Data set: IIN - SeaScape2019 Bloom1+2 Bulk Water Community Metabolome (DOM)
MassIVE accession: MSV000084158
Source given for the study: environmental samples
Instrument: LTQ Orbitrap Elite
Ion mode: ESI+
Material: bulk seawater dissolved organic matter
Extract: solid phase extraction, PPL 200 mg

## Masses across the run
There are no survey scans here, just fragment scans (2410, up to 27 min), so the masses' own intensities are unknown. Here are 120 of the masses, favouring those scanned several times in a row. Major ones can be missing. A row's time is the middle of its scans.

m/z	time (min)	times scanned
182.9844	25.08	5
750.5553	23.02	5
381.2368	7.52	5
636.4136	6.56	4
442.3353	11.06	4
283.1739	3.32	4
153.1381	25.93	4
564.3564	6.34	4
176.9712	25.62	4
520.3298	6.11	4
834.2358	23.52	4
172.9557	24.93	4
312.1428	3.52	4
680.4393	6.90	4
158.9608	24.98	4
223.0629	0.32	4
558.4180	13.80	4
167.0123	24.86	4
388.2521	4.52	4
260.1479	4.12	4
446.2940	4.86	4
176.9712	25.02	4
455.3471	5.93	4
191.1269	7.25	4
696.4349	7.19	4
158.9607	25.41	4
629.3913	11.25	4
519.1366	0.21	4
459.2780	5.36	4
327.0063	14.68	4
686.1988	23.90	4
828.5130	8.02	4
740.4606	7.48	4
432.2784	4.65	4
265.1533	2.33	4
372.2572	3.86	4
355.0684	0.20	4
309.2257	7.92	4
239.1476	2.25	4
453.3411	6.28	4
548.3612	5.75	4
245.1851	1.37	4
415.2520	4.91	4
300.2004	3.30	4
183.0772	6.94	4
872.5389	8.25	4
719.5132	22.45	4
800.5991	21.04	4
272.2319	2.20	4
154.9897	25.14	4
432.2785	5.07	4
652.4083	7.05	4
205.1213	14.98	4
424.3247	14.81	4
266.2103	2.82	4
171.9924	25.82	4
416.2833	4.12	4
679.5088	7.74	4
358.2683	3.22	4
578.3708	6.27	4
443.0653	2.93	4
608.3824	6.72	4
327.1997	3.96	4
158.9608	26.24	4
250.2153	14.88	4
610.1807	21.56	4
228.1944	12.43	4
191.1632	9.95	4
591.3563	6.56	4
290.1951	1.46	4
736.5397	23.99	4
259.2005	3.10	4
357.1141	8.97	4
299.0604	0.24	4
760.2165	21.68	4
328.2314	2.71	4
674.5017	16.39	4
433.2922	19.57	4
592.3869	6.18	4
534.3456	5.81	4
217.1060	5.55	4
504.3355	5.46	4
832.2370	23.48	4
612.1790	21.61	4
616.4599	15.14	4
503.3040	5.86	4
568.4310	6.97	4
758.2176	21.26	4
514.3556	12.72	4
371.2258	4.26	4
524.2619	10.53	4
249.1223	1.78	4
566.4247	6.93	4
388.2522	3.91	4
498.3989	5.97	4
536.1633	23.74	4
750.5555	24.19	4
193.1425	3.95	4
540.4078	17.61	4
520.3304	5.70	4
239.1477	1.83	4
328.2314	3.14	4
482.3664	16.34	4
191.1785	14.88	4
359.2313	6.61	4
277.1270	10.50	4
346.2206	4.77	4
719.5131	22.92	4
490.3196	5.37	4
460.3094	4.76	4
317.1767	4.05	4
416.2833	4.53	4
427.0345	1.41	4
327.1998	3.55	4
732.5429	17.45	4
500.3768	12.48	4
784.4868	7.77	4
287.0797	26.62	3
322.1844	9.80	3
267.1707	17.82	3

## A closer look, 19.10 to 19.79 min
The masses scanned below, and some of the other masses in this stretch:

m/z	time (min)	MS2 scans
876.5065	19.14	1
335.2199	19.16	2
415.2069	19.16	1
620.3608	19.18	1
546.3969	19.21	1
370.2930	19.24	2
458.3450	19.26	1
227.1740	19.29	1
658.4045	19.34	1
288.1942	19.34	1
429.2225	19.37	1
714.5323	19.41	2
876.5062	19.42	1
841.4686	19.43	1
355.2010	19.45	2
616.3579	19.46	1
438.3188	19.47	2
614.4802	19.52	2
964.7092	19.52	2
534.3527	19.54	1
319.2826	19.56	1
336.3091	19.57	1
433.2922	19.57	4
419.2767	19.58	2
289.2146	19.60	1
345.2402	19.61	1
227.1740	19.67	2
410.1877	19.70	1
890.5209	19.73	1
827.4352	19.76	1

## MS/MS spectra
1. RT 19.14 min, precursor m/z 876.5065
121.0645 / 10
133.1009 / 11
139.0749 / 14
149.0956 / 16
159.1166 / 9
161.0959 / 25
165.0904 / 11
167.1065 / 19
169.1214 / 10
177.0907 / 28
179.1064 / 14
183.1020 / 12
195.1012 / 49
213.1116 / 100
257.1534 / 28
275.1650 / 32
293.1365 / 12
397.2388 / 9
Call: The ion is C47H74NO14+. (p = 1.00). Likely class: Macrolides and analogues.
Peak formulas, by exact mass:
- 293.1365 C16H21O5+
- 275.1650 C20H21N+•
- 257.1534 C17H21O2+
- 213.1116 C11H17O4+
- 195.1012 C11H15O3+
- 183.1020 C10H15O3+
- 179.1064 C11H15O2+
- 177.0907 C11H13O2+
- 169.1214 C10H17O2+
- 167.1065 C10H15O2+
- 165.0904 C10H13O2+
- 161.0959 C11H13O+
- 159.1166 C12H15+
- 149.0956 C10H13O+
- 139.0749 C8H11O2+
- 133.1009 C10H13+
- 121.0645 C8H9O+

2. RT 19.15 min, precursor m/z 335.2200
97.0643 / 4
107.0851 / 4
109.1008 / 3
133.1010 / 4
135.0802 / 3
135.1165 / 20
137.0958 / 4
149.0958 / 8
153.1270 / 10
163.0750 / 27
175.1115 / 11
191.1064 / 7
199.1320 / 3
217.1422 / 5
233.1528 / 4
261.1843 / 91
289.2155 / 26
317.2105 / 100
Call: The ion is C20H31O4+. (p = 1.00).
Peak formulas, by exact mass:
- 317.2105 C20H29O3+
- 289.2155 C19H29O2+
- 261.1843 C17H25O2+
- 233.1528 C15H21O2+
- 217.1422 C11H21O4+
- 191.1064 C12H15O2+
- 175.1115 C12H15O+
- 163.0750 C10H11O2+
- 153.1270 C10H17O+
- 149.0958 C10H13O+
- 137.0958 C9H13O+
- 135.1165 C10H15+
- 133.1010 C10H13+
- 107.0851 C8H11+

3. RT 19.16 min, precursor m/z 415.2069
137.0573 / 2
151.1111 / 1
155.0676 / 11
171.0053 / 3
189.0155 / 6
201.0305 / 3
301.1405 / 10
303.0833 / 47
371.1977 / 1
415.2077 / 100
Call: Likely formula C22H32O6 ([M+Na]+, ion C22H32NaO6+). (p = 0.98).
Possible structures for C22H32O6 [M+Na]+ (probability):
- CCCCCCCCOC(=O)c1ccccc1C(=O)OCCCCCC(=O)O (in silico) 0.16
- none of these 0.84
Peak formulas, by exact mass:
- 415.2077 C22H32NaO6+ precursor
- 303.0833 C14H16NaO6+
- 301.1405 C16H22NaO4+
- 189.0155 C8H6NaO4+
- 155.0676 C6H12NaO3+

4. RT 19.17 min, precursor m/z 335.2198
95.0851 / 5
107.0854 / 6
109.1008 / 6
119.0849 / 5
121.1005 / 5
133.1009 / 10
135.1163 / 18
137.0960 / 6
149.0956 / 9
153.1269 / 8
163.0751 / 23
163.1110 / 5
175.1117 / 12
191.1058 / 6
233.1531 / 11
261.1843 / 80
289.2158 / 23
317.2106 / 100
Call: The ion is C20H31O4+. (p = 1.00).
Peak formulas, by exact mass:
- 317.2106 C20H29O3+
- 289.2158 C19H29O2+
- 261.1843 C17H25O2+
- 233.1531 C15H21O2+
- 191.1058 C12H15O2+
- 175.1117 C12H15O+
- 163.1110 C11H15O+
- 163.0751 C10H11O2+
- 153.1269 C10H17O+
- 149.0956 C10H13O+
- 137.0960 C9H13O+
- 135.1163 C10H15+
- 133.1009 C10H13+
- 121.1005 C9H13+
- 119.0849 C9H11+
- 109.1008 C8H13+
- 107.0854 C8H11+
- 95.0851 C7H11+

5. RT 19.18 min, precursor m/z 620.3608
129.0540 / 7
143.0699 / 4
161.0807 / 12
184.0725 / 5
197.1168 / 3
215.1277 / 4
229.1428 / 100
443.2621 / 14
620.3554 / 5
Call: Likely formula C30H50O12 ([M+NH4]+, ion C30H54NO12+). (p = 0.95).
Peak formulas, by exact mass:
- 620.3554 C30H54NO12+ precursor
- 443.2621 C23H39O8+
- 229.1428 C12H21O4+
- 161.0807 C7H13O4+
- 129.0540 C6H9O3+

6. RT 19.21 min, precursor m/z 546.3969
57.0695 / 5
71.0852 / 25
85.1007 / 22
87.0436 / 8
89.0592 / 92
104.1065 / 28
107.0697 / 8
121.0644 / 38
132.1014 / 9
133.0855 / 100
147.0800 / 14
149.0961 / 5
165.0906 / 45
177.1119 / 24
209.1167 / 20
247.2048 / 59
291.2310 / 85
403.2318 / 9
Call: The ion is C29H56NO8+. (p = 1.00). Likely class: Benzene and substituted derivatives.
Peak formulas, by exact mass:
- 403.2318 C20H35O8+
- 291.2310 C19H31O2+
- 247.2048 C17H27O+
- 209.1167 C12H17O3+
- 165.0906 C10H13O2+
- 149.0961 C10H13O+
- 147.0800 C10H11O+
- 121.0644 C8H9O+
- 107.0697 C4H11O3+
- 87.0436 C4H7O2+
- 85.1007 C6H13+
- 71.0852 C5H11+
- 57.0695 C4H9+

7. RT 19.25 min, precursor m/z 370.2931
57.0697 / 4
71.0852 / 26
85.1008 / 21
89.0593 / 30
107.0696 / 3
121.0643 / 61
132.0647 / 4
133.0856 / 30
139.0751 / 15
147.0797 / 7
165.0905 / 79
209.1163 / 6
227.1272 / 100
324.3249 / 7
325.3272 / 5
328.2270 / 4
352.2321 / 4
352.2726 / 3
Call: Likely formula C21H36O4 ([M+NH4]+, ion C21H40NO4+). (p = 0.96).
Possible structures for C21H36O4 [M+NH4]+ (probability):
- CCCCCCC(C)(C)c1ccc(OCCOCCOCCO)cc1 0.29
- none of these 0.71
Peak formulas, by exact mass:
- 227.1272 C12H19O4+
- 165.0905 C10H13O2+
- 147.0797 C10H11O+
- 139.0751 C8H11O2+
- 121.0643 C8H9O+
- 85.1008 C6H13+
- 71.0852 C5H11+
- 57.0697 C4H9+

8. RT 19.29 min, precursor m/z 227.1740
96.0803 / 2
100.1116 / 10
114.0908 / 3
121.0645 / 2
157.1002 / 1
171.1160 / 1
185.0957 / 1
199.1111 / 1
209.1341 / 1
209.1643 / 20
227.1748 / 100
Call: The ion is C12H23N2O2+. (p = 0.99).
Peak formulas, by exact mass:
- 227.1748 C12H23N2O2+ precursor
- 209.1643 C12H21N2O+
- 121.0645 C8H9O+
- 114.0908 C6H12NO+
- 100.1116 C6H14N+
- 96.0803 C6H10N+

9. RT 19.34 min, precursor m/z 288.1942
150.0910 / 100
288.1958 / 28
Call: The ion is C18H26NO2+. (p = 0.98).
Peak formulas, by exact mass:
- 288.1958 C18H26NO2+ precursor
- 150.0910 C9H12NO+

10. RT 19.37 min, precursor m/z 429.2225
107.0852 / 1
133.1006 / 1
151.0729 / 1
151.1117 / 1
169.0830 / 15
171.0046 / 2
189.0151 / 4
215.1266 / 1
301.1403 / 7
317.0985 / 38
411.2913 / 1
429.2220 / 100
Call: Likely formula C23H34O6 ([M+Na]+, ion C23H34NaO6+). (p = 0.98).
Peak formulas, by exact mass:
- 429.2220 C23H34NaO6+ precursor
- 317.0985 C15H18NaO6+
- 301.1403 C16H22NaO4+
- 189.0151 C8H6NaO4+
- 169.0830 C7H14NaO3+

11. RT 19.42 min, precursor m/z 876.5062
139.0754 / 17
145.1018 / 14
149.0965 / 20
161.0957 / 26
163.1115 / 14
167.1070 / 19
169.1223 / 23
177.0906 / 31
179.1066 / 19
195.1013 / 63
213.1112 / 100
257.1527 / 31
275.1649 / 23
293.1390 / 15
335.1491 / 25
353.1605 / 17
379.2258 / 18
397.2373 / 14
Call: The ion is C47H74NO14+. (p = 1.00). Likely class: Macrolides and analogues.
Peak formulas, by exact mass:
- 397.2373 C25H33O4+
- 379.2258 C25H31O3+
- 353.1605 C21H23NO4+•
- 335.1491 C18H23O6+
- 293.1390 C19H19NO2+•
- 275.1649 C20H21N+•
- 257.1527 C17H21O2+
- 213.1112 C11H17O4+
- 195.1013 C11H15O3+
- 179.1066 C11H15O2+
- 177.0906 C11H13O2+
- 169.1223 C10H17O2+
- 167.1070 C10H15O2+
- 163.1115 C11H15O+
- 161.0957 C11H13O+
- 149.0965 C10H13O+
- 139.0754 C8H11O2+

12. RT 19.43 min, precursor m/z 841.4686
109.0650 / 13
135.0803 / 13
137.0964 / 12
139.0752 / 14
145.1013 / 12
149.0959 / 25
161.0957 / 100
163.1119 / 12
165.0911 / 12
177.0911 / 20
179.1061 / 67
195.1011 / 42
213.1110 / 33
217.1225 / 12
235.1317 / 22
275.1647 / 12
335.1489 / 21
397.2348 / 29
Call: Likely pectenotoxin 2, CC1=CC(C)CC2(C)CCC(O2)C23CCC(C)(CC(O2)C2OC(C)(CC2=O)C(O)C2CCC4(CCCC(O4)C(C)C(=O)OC4CC(C5(O)OCCC(C)C5O)OC4C=C1)O2)O3 or a close isomer (C47H70O14, [M+H-H2O]+). (p = 0.76).
Possible structures for C47H70O14 [M+H-H2O]+ (probability):
- pectenotoxin 2, CC1=CC(C)CC2(C)CCC(O2)C23CCC(C)(CC(O2)C2OC(C)(CC2=O)C(O)C2CCC4(CCCC(O4)C(C)C(=O)OC4CC(C5(O)OCCC(C)C5O)OC4C=C1)O2)O3 0.18
- none of these 0.82
Peak formulas, by exact mass:
- 397.2348 C25H33O4+
- 335.1489 C18H23O6+
- 235.1317 C14H19O3+
- 217.1225 C14H17O2+
- 213.1110 C11H17O4+
- 195.1011 C11H15O3+
- 179.1061 C11H15O2+
- 177.0911 C11H13O2+
- 165.0911 C10H13O2+
- 163.1119 C11H15O+
- 161.0957 C11H13O+
- 149.0959 C10H13O+
- 145.1013 C11H13+
- 139.0752 C8H11O2+
- 137.0964 C9H13O+
- 135.0803 C9H11O+
- 109.0650 C7H9O+

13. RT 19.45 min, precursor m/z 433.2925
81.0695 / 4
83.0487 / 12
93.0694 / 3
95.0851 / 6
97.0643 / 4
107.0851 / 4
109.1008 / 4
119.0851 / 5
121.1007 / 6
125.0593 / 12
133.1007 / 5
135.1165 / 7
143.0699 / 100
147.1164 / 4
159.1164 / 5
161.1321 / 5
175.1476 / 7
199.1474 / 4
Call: The ion is C26H41O5+. (p = 1.00).
Peak formulas, by exact mass:
- 199.1474 C15H19+
- 175.1476 C13H19+
- 161.1321 C12H17+
- 159.1164 C12H15+
- 143.0699 C7H11O3+
- 135.1165 C10H15+
- 133.1007 C10H13+
- 125.0593 C7H9O2+
- 121.1007 C9H13+
- 119.0851 C9H11+
- 107.0851 C8H11+
- 97.0643 C6H9O+
- 95.0851 C7H11+
- 83.0487 C5H7O+

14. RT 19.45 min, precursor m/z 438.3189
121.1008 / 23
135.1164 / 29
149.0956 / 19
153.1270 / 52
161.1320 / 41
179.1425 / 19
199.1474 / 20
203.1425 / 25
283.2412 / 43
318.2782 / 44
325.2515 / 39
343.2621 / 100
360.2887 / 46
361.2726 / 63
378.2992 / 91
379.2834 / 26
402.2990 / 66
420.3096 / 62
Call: The ion is C25H44NO5+. (p = 0.99).
Peak formulas, by exact mass:
- 420.3096 C25H42NO4+
- 402.2990 C25H40NO3+
- 379.2834 C23H39O4+
- 378.2992 C23H40NO3+
- 361.2726 C23H37O3+
- 360.2887 C23H38NO2+
- 343.2621 C23H35O2+
- 325.2515 C23H33O+
- 318.2782 C21H36NO+
- 203.1425 C14H19O+
- 199.1474 C15H19+
- 179.1425 C12H19O+
- 161.1320 C12H17+
- 153.1270 C10H17O+
- 149.0956 C10H13O+
- 135.1164 C10H15+
- 121.1008 C9H13+

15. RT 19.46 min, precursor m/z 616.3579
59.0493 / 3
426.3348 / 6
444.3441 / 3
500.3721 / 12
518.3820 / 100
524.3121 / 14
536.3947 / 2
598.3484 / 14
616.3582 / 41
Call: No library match. Tentative formulas, best first: C33H55KNO7+, score 0.64. If right, neutral C33H55NO7, [M+K]+. Assuming C33H55KNO7+: fragments: 598.3484 C33H53KNO6+, 524.3121 C30H47KNO4+, 518.3820 C31H52NO5+, 500.3721 C31H50NO4+, 426.3348 C28H44NO2+. Losses from the precursor: H2O to 598.3484.

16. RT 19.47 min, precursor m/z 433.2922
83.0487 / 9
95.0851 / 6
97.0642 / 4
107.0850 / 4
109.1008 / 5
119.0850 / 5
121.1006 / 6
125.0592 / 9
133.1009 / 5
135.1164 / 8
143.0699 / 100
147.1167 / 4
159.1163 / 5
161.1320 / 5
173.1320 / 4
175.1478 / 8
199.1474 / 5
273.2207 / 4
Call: The ion is C26H41O5+. (p = 1.00).
Peak formulas, by exact mass:
- 199.1474 C15H19+
- 175.1478 C13H19+
- 173.1320 C13H17+
- 161.1320 C12H17+
- 159.1163 C12H15+
- 147.1167 C11H15+
- 143.0699 C7H11O3+
- 135.1164 C10H15+
- 133.1009 C10H13+
- 125.0592 C7H9O2+
- 121.1006 C9H13+
- 119.0850 C9H11+
- 109.1008 C8H13+
- 97.0642 C6H9O+
- 95.0851 C7H11+
- 83.0487 C5H7O+

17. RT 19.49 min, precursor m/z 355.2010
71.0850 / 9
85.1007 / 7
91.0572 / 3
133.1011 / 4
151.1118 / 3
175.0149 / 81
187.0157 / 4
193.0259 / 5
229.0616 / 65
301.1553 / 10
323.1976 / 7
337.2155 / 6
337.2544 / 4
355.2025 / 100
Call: Likely formula C19H31O4P ([M+H]+, ion C19H32O4P+). (p = 0.91).
Peak formulas, by exact mass:
- 355.2025 C19H32O4P+ precursor
- 301.1553 C15H26O4P+
- 229.0616 C10H14O4P+
- 187.0157 C7H8O4P+
- 175.0149 C6H8O4P+
- 151.1118 C10H15O+
- 133.1011 C10H13+
- 85.1007 C6H13+
- 71.0850 C5H11+

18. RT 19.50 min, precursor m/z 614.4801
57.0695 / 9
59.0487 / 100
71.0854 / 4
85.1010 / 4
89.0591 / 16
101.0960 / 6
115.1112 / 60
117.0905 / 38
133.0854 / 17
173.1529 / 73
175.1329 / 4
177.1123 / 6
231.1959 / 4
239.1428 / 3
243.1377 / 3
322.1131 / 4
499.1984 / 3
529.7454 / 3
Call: Likely formula C31H64O10 ([M+NH4]+, ion C31H68NO10+). (p = 0.93). Likely class: Organooxygen compounds.
Possible structures for C31H64O10 [M+NH4]+ (probability):
- CCCCOCC(C)OCC(C)OCC(C)OCC(C)OCC(C)OCC(C)OCC(C)OCC(C)OCC(C)O 0.46
- CCCCOC(C)COC(C)COC(C)COC(C)COC(C)COC(C)COC(C)COC(C)COC(C)CO 0.09
- none of these 0.45
Peak formulas, by exact mass:
- 177.1123 C8H17O4+
- 173.1529 C10H21O2+
- 133.0854 C6H13O3+
- 117.0905 C6H13O2+
- 115.1112 C7H15O+
- 101.0960 C6H13O+
- 89.0591 C4H9O2+
- 59.0487 C3H7O+
- 57.0695 C4H9+

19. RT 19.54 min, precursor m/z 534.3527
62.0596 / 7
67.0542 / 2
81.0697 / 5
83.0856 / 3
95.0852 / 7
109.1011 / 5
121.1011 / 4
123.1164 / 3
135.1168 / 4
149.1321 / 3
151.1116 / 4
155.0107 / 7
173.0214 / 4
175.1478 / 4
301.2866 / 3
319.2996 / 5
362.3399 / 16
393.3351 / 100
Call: Fragments are those of a lysophosphatidylethanolamine. Mass fits LPE 22:2, C27H52NO7P, as [M+H]+.
Peak formulas, by exact mass:
- 393.3351 C25H45O3+
- 362.3399 C24H44NO+
- 319.2996 C22H39O+
- 155.0107 C3H8O5P+
- 135.1168 C10H15+
- 109.1011 C8H13+
- 95.0852 C7H11+
- 81.0697 C6H9+
- 62.0596 C2H8NO+

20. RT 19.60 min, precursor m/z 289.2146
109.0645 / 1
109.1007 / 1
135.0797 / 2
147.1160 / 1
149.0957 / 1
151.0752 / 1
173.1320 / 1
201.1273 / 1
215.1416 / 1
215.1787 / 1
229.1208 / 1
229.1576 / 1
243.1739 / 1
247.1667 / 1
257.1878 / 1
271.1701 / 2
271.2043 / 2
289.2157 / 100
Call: The ion is C19H29O2+. (p = 0.99).
Peak formulas, by exact mass:
- 289.2157 C19H29O2+ precursor
- 271.2043 C19H27O+
- 243.1739 C17H23O+
- 229.1576 C16H21O+
- 215.1787 C16H23+
- 215.1416 C15H19O+
- 201.1273 C14H17O+
- 173.1320 C13H17+
- 151.0752 C9H11O2+
- 149.0957 C10H13O+
- 147.1160 C11H15+
- 135.0797 C9H11O+
- 109.1007 C8H13+
- 109.0645 C7H9O+

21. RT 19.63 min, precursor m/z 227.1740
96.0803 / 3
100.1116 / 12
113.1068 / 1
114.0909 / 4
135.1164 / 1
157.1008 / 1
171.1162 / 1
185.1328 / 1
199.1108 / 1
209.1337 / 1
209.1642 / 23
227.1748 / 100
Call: The ion is C12H23N2O2+. (p = 0.99).
Peak formulas, by exact mass:
- 227.1748 C12H23N2O2+ precursor
- 209.1642 C12H21N2O+
- 114.0909 C6H12NO+
- 100.1116 C6H14N+
- 96.0803 C6H10N+

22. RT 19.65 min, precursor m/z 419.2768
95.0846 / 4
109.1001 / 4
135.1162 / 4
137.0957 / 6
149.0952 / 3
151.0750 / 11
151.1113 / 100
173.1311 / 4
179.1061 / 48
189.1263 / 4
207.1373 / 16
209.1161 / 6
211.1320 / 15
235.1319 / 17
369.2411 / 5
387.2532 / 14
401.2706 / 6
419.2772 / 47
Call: The ion is C25H39O5+. (p = 0.99).
Peak formulas, by exact mass:
- 419.2772 C25H39O5+ precursor
- 387.2532 C24H35O4+
- 369.2411 C24H33O3+
- 235.1319 C14H19O3+
- 211.1320 C12H19O3+
- 209.1161 C12H17O3+
- 207.1373 C13H19O2+
- 179.1061 C11H15O2+
- 151.1113 C10H15O+
- 151.0750 C9H11O2+
- 137.0957 C9H13O+
- 135.1162 C10H15+
- 109.1001 C8H13+

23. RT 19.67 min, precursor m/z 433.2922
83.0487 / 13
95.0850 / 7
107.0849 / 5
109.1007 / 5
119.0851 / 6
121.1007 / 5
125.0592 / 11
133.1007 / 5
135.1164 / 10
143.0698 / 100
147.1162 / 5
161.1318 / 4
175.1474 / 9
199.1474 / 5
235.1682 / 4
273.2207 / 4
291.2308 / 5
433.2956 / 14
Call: The ion is C26H41O5+. (p = 1.00).
Peak formulas, by exact mass:
- 433.2956 C26H41O5+ precursor
- 291.2308 C19H31O2+
- 273.2207 C19H29O+
- 235.1682 C15H23O2+
- 199.1474 C15H19+
- 175.1474 C13H19+
- 161.1318 C12H17+
- 147.1162 C11H15+
- 143.0698 C7H11O3+
- 135.1164 C10H15+
- 133.1007 C10H13+
- 125.0592 C7H9O2+
- 121.1007 C9H13+
- 119.0851 C9H11+
- 109.1007 C8H13+
- 107.0849 C8H11+
- 95.0850 C7H11+
- 83.0487 C5H7O+

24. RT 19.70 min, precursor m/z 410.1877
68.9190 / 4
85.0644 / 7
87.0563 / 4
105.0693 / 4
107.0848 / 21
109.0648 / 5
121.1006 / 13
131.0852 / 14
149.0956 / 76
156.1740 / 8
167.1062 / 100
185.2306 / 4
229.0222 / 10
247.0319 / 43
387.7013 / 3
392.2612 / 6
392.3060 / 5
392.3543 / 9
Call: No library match. Tentative formulas, best first: C23H28N3O2S+, score 0.41; C17H29N3NaO7+, score 0.08. Low-mass fragments fit 156.1740 C10H22N+, 149.0956 C10H13O+, 131.0852 C10H11+, 121.1006 C9H13+, 107.0848 C8H11+, 85.0644 C5H9O+.

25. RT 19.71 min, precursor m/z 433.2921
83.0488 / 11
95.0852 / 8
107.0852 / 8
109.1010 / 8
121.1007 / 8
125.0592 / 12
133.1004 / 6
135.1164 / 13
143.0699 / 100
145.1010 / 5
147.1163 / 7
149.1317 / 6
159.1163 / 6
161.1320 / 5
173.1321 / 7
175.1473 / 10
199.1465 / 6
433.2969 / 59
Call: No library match. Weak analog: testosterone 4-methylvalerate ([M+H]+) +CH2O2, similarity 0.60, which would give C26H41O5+. Tentative formulas, best first: C26H41O5+, score 0.89. Assuming C26H41O5+: assigned product ions: 175.1473 C13H19+, 173.1321 C13H17+, 161.1320 C12H17+, 159.1163 C12H15+, 149.1317 C11H17+, 147.1163 C11H15+, 145.1010 C11H13+, 143.0699 C7H11O3+, 135.1164 C10H15+, 133.1004 C10H13+, 125.0592 C7H9O2+, 121.1007 C9H13+, 109.1010 C8H13+, 107.0852 C8H11+, 95.0852 C7H11+, 83.0488 C5H7O+.

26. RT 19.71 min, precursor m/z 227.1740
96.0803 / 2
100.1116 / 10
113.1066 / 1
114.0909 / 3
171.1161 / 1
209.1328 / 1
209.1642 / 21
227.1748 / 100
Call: Likely formula C12H22N2O2 ([M+H]+, ion C12H23N2O2+). (p = 0.93).
Possible structures for C12H22N2O2 [M+H]+ (probability):
- 1,8-diazacyclotetradeca-7,14-diene-7,14-diol, OC1=NCCCCCC(O)=NCCCCC1 0.41
- 1,8-diazacyclotetradecane-2,7-dione, O=C1CCCCC(=O)NCCCCCCN1 0.11
- 6-(3,4,5,6-tetrahydro-2H-azepin-7-ylamino)hexanoic acid, O=C(O)CCCCCNC1=NCCCCC1 0.06
- none of these 0.42
Peak formulas, by exact mass:
- 227.1748 C12H23N2O2+ precursor
- 209.1642 C12H21N2O+
- 114.0909 C6H12NO+
- 100.1116 C6H14N+
- 96.0803 C6H10N+

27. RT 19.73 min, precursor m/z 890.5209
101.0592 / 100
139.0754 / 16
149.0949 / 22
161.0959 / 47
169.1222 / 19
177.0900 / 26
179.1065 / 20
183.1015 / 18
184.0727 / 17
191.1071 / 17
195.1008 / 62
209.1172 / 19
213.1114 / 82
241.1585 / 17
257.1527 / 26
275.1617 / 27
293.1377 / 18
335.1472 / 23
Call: The ion is C48H76NO14+. (p = 0.98).
Peak formulas, by exact mass:
- 335.1472 C18H23O6+
- 293.1377 C16H21O5+
- 257.1527 C17H21O2+
- 241.1585 C17H21O+
- 213.1114 C11H17O4+
- 209.1172 C12H17O3+
- 195.1008 C11H15O3+
- 183.1015 C10H15O3+
- 179.1065 C11H15O2+
- 177.0900 C11H13O2+
- 169.1222 C10H17O2+
- 161.0959 C11H13O+
- 149.0949 C10H13O+
- 139.0754 C8H11O2+
- 101.0592 C5H9O2+

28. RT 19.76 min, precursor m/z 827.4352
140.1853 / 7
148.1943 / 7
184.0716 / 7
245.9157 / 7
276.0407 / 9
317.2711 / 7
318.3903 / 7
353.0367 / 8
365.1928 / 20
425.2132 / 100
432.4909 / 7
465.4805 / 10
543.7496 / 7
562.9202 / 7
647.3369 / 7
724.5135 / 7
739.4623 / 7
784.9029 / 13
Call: Tentative composition C40H68NaO16+. (p = 0.83).
Peak formulas, by exact mass:
- 647.3369 C33H52NaO11+
- 425.2132 C20H34NaO8+
- 365.1928 C18H30NaO6+

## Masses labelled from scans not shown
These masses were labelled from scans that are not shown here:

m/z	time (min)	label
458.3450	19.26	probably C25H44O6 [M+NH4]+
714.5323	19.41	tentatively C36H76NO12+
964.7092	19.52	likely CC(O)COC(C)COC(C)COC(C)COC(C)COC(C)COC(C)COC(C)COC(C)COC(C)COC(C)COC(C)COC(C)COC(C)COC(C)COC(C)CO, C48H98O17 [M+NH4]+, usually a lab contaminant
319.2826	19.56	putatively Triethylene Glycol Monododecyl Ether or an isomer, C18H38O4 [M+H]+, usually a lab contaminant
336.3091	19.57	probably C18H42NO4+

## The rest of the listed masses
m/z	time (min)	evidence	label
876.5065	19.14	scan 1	C47H74NO14+
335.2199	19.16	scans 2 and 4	C20H31O4+
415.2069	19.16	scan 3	probably C22H32O6 [M+Na]+
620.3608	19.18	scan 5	probably C30H50O12 [M+NH4]+
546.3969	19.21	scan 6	C29H56NO8+
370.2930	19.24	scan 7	probably C21H36O4 [M+NH4]+
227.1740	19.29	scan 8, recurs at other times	C12H23N2O2+ (perhaps background, or a peak's tail)
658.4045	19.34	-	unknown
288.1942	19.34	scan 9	C18H26NO2+
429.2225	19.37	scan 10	probably C23H34O6 [M+Na]+
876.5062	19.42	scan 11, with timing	probably [M+NH4]+ of the molecule that gives 841.4686 (likely pectenotoxin 2 or an isomer)
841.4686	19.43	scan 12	likely pectenotoxin 2 or an isomer, C47H70O14 [M+H-H2O]+
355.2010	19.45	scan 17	probably C19H31O4P [M+H]+
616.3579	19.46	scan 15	unknown
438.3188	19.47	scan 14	C25H44NO5+
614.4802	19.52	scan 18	probably C31H64O10 [M+NH4]+
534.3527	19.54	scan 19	LPE 22:2, C27H52NO7P [M+H]+
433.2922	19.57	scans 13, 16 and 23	C26H41O5+
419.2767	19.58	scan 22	C25H39O5+
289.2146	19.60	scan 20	C19H29O2+
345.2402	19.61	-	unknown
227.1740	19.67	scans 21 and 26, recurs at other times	probably C12H22N2O2 [M+H]+ (perhaps background, or a peak's tail)
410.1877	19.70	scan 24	unknown
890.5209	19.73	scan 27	C48H76NO14+
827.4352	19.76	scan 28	tentatively C40H68NaO16+

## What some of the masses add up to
- At 19.43 min, 2 masses probably come from one molecule, likely pectenotoxin 2 or an isomer (C47H70O14): 841.4686 [M+H-H2O]+ and 876.5062 [M+NH4]+.